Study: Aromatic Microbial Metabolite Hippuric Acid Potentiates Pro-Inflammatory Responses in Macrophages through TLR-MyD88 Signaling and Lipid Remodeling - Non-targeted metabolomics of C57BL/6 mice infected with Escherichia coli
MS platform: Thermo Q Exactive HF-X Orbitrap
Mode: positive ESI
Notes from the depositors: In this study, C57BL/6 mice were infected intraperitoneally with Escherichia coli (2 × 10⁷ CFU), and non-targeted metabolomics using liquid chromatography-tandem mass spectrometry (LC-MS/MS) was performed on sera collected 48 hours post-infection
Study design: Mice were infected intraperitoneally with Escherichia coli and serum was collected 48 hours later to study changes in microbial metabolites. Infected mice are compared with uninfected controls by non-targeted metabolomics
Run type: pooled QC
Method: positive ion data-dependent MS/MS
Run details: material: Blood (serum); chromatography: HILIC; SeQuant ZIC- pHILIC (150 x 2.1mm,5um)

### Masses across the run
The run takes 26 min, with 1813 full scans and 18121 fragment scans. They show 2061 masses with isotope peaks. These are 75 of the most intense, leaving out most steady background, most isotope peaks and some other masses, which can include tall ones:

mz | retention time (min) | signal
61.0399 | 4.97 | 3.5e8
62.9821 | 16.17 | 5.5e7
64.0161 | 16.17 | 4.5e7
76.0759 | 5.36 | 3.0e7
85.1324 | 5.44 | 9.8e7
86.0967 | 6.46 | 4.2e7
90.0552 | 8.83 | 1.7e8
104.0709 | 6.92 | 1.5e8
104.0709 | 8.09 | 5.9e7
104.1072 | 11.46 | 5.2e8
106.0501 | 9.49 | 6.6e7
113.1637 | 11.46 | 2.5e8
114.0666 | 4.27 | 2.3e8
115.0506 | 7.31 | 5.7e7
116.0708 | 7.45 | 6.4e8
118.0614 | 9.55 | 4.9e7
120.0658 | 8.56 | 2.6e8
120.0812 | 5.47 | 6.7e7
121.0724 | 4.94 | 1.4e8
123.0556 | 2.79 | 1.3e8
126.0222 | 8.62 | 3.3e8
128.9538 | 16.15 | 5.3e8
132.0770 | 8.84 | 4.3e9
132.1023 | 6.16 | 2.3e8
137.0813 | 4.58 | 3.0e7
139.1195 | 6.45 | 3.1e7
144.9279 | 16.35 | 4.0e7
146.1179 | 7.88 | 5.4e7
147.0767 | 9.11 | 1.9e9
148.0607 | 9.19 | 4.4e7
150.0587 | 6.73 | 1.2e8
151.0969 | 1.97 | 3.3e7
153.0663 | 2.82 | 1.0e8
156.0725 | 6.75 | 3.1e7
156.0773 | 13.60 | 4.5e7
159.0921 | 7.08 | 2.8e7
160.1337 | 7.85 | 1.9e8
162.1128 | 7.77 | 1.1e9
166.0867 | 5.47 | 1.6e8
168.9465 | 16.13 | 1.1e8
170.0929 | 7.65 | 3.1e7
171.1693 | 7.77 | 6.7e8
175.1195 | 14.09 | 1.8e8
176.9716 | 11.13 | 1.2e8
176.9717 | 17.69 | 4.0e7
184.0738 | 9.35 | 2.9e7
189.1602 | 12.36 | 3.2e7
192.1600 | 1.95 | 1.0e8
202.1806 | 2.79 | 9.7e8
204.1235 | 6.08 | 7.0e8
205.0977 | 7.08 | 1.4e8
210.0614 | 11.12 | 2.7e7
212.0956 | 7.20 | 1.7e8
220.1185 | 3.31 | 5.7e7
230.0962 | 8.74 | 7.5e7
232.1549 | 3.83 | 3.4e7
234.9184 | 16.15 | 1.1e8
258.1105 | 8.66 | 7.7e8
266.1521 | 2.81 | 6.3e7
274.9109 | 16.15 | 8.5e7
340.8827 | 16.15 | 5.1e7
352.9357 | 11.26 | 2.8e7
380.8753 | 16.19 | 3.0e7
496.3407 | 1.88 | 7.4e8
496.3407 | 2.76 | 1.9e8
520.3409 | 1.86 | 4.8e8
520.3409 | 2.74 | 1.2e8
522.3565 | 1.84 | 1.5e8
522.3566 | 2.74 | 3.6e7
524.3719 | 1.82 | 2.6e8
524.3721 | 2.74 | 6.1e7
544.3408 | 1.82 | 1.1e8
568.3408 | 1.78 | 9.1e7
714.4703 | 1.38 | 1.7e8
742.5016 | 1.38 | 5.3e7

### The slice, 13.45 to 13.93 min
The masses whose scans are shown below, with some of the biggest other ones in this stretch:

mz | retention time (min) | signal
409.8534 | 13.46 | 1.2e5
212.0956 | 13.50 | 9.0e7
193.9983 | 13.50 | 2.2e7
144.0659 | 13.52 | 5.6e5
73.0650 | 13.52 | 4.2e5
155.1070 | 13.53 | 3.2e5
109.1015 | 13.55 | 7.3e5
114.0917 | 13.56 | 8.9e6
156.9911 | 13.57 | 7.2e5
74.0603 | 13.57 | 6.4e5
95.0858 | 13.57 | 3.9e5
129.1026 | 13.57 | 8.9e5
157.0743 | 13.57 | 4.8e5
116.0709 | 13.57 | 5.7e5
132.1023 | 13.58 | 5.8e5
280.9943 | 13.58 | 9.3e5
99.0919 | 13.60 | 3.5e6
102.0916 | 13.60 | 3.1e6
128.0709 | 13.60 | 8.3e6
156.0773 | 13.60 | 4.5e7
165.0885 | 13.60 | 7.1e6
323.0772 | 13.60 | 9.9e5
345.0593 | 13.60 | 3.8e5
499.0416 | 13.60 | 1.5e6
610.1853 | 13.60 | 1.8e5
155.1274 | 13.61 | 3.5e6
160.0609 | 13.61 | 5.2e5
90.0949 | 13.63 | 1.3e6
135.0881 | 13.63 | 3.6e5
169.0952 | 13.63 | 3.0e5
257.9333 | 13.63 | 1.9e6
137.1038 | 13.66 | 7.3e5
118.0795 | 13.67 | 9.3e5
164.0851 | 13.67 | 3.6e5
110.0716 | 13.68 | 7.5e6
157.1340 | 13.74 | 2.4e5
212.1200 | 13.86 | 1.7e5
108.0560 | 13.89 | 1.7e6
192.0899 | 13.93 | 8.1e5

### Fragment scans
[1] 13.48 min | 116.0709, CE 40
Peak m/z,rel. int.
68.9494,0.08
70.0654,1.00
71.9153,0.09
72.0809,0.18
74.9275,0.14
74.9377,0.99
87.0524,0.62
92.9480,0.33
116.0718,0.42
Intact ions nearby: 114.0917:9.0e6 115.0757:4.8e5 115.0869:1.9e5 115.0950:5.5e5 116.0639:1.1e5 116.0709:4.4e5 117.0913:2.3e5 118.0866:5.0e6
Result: Mass differences fit CO2 to 72.0809, CH2O2 to 70.0654. [M+H]+ of C5H9NO2; probably Proline, O=C(O)C1CCCN1 or a near isomer.

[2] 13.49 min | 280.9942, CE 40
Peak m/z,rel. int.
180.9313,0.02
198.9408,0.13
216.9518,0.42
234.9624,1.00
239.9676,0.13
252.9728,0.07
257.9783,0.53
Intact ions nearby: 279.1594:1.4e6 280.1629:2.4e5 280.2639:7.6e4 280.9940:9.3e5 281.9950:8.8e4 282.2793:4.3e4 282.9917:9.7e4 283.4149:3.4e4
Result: Reads as inorganic or metal-containing ion.

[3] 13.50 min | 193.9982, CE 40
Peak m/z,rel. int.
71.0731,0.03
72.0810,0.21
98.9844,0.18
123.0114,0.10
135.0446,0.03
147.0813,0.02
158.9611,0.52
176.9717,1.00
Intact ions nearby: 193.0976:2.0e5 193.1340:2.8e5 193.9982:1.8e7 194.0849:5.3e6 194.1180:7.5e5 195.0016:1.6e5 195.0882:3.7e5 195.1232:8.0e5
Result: Mass differences fit NH3 to 176.9717, H2O + NH3 to 158.9611. [M+NH4]+ of CH6O6P2, probably Medronic acid, O=P(O)(O)CP(=O)(O)O. Class: Organic phosphonic acids and derivatives.
Chance of each structure for CH6O6P2 [M+NH4]+: Medronic acid, O=P(O)(O)CP(=O)(O)O 0.80; other 0.20

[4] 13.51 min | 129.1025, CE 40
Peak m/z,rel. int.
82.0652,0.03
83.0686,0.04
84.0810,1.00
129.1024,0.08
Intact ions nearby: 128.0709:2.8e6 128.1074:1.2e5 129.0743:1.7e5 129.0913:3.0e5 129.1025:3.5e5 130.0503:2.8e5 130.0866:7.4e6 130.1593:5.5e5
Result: The ion is C6H13N2O+.
Chance of each structure for C6H12N2O [M+H]+: 5-(dimethylamino)pyrrolidin-2-one, CN(C)C1CCC(=O)N1 0.08; NC1CCCCNC1=O 0.06; other 0.86

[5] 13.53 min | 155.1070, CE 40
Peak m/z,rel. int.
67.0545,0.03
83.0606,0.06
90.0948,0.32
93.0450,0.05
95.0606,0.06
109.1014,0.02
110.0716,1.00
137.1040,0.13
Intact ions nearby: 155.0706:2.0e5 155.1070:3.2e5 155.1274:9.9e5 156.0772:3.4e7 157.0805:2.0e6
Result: Tentative composition C9H15O2+. This scan alone may not settle the call. The spectrum may be mixed.

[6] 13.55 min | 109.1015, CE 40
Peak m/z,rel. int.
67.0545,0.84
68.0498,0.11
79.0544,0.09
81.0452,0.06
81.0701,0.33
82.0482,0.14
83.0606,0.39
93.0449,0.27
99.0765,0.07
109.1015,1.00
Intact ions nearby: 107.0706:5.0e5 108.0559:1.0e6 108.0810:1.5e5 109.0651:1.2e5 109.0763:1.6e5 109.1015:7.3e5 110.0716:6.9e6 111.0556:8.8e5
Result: Peaks explained: 81.0701 C6H9+, 67.0545 C5H7+. The ion is C8H13+.

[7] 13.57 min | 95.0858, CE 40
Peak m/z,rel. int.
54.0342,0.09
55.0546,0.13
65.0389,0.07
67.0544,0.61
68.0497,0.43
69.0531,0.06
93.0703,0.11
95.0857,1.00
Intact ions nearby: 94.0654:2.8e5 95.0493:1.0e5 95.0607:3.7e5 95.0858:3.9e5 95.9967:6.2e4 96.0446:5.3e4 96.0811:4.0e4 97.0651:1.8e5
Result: The ion is C7H11+.

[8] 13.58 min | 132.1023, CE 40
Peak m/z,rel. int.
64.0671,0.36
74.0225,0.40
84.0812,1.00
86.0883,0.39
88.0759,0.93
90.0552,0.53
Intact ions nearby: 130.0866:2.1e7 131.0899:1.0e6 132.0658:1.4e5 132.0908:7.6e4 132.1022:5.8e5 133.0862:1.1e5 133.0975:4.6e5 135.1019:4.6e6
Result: Assigned product ions: 90.0552 C3H8NO2+, 88.0759 C4H10NO+, 84.0812 C5H10N+. The ion is C6H14NO2+.

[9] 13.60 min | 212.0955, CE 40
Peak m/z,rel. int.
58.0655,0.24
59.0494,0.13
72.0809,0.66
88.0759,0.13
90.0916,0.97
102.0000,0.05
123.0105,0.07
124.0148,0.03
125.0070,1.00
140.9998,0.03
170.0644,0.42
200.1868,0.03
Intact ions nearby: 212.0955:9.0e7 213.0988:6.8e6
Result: Likely formula C7H17NO4S ([M+H]+, ion C7H18NO4S+). Class: Organic sulfonic acids and derivatives.
Chance of each structure for C7H17NO4S [M+H]+: C[N+](C)(CCO)CCCS(=O)(=O)[O-] 0.36; CCN(CCO)CCCS(=O)(=O)O (in silico) 0.04; other 0.60

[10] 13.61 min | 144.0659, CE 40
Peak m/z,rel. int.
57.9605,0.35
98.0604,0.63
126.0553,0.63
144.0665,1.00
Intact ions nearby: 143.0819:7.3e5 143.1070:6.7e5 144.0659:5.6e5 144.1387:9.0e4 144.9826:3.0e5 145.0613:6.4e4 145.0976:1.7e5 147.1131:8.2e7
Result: Fragments: 126.0553 C6H8NO2+, 98.0604 C5H8NO+. The ion is C6H10NO3+.
Chance of each structure for C6H9NO3 [M+H]+: 5-hydroxy-4-(hydroxymethyl)-2,3-dihydro-1H-pyridin-6-one, O=C1NCCC(CO)=C1O 0.08; 4-methyl-2-oxopyrrolidine-3-carboxylic acid, CC1CNC(=O)C1C(=O)O 0.03; other 0.89

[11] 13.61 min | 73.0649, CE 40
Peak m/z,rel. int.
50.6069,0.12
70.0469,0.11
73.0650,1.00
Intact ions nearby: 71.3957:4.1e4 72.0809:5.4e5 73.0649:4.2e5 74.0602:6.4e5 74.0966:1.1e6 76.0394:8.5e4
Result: The ion is C4H9O+. This scan alone may not settle the call.

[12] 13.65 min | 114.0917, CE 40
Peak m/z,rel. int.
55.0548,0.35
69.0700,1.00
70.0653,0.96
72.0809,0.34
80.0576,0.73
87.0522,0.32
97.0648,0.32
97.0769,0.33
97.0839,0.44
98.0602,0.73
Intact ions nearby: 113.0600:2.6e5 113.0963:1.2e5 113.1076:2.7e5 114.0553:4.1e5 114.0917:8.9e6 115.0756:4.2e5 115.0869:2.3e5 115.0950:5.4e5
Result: Likely formula C6H11NO ([M+H]+, ion C6H12NO+).
Chance of each structure for C6H11NO [M+H]+: Caprolactam, OC1=NCCCCC1 0.07; 5-iminohexan-2-one, CC(=N)CCC(C)=O 0.03; other 0.90

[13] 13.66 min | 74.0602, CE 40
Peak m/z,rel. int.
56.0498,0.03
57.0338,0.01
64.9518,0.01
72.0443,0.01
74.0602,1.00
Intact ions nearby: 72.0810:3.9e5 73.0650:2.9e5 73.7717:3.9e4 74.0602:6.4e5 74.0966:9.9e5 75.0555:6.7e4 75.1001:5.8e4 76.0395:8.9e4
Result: Mass differences fit NH3 to 57.0338, H2O to 56.0498. Peaks explained: 57.0338 C3H5O+, 56.0498 C3H6N+. Likely formula C3H7NO ([M+H]+, ion C3H8NO+). The spectrum may be mixed.
Chance of each structure for C3H7NO [M+H]+: Propanamide, CCC(N)=O 0.34; N-Methylacetamide, CNC(C)=O 0.13; Aminoacetone, CC(=O)CN 0.10; other 0.43

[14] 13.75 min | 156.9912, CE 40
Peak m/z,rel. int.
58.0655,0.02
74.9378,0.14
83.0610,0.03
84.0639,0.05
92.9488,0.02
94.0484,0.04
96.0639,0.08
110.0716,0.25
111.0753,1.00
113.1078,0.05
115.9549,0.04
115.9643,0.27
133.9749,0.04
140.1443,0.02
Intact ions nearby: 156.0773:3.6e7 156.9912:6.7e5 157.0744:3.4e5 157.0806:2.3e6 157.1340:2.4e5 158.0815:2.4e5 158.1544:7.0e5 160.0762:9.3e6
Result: Not annotated. The spectrum may be mixed.

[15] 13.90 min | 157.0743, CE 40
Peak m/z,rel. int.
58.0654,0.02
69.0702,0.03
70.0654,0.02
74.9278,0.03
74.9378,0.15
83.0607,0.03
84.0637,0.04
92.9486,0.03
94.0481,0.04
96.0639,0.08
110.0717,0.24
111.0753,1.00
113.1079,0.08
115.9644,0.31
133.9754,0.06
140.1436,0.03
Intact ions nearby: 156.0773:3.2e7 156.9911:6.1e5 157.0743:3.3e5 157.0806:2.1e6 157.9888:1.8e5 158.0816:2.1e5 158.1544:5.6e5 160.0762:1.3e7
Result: By mass alone: 110.0717 C5H8N3+. Commonly read as 110.0717 (histidine immonium), though other structures fit. The spectrum may be mixed.

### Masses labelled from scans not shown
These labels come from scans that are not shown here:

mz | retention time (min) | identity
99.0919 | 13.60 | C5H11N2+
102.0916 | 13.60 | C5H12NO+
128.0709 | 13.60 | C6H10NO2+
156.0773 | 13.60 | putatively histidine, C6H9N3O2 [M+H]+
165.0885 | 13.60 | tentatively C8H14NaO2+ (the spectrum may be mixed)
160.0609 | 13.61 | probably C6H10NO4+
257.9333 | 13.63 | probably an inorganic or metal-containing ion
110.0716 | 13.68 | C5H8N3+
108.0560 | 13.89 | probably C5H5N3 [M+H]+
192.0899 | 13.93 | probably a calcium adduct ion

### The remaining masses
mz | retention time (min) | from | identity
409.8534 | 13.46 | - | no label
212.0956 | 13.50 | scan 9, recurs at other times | probably C7H17NO4S [M+H]+ (perhaps background, or a peak's tail)
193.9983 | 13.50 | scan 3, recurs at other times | likely Medronic acid, CH6O6P2 [M+NH4]+ (perhaps background, or a peak's tail)
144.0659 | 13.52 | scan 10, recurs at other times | C6H10NO3+ (perhaps background, or a peak's tail)
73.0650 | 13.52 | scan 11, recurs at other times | probably C4H9O+ (perhaps background, or a peak's tail)
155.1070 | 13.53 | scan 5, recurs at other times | tentatively C9H15O2+ (the spectrum may be mixed) (perhaps background, or a peak's tail)
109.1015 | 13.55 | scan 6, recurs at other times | C8H13+ (perhaps background, or a peak's tail)
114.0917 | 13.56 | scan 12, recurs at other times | probably C6H11NO [M+H]+ (perhaps background, or a peak's tail)
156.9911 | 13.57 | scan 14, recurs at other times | no label (perhaps background, or a peak's tail)
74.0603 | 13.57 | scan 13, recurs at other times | probably C3H7NO [M+H]+ (the spectrum may be mixed) (perhaps background, or a peak's tail)
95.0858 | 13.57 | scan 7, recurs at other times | C7H11+ (perhaps background, or a peak's tail)
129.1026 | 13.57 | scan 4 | C6H13N2O+
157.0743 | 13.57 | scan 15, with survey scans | probably an isotope peak of 156.0773
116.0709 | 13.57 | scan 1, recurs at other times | likely Proline or an isomer, C5H9NO2 [M+H]+ (perhaps background, or a peak's tail)
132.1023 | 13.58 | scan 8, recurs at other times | C6H14NO2+ (perhaps background, or a peak's tail)
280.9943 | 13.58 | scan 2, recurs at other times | probably an inorganic or metal-containing ion (perhaps background, or a peak's tail)
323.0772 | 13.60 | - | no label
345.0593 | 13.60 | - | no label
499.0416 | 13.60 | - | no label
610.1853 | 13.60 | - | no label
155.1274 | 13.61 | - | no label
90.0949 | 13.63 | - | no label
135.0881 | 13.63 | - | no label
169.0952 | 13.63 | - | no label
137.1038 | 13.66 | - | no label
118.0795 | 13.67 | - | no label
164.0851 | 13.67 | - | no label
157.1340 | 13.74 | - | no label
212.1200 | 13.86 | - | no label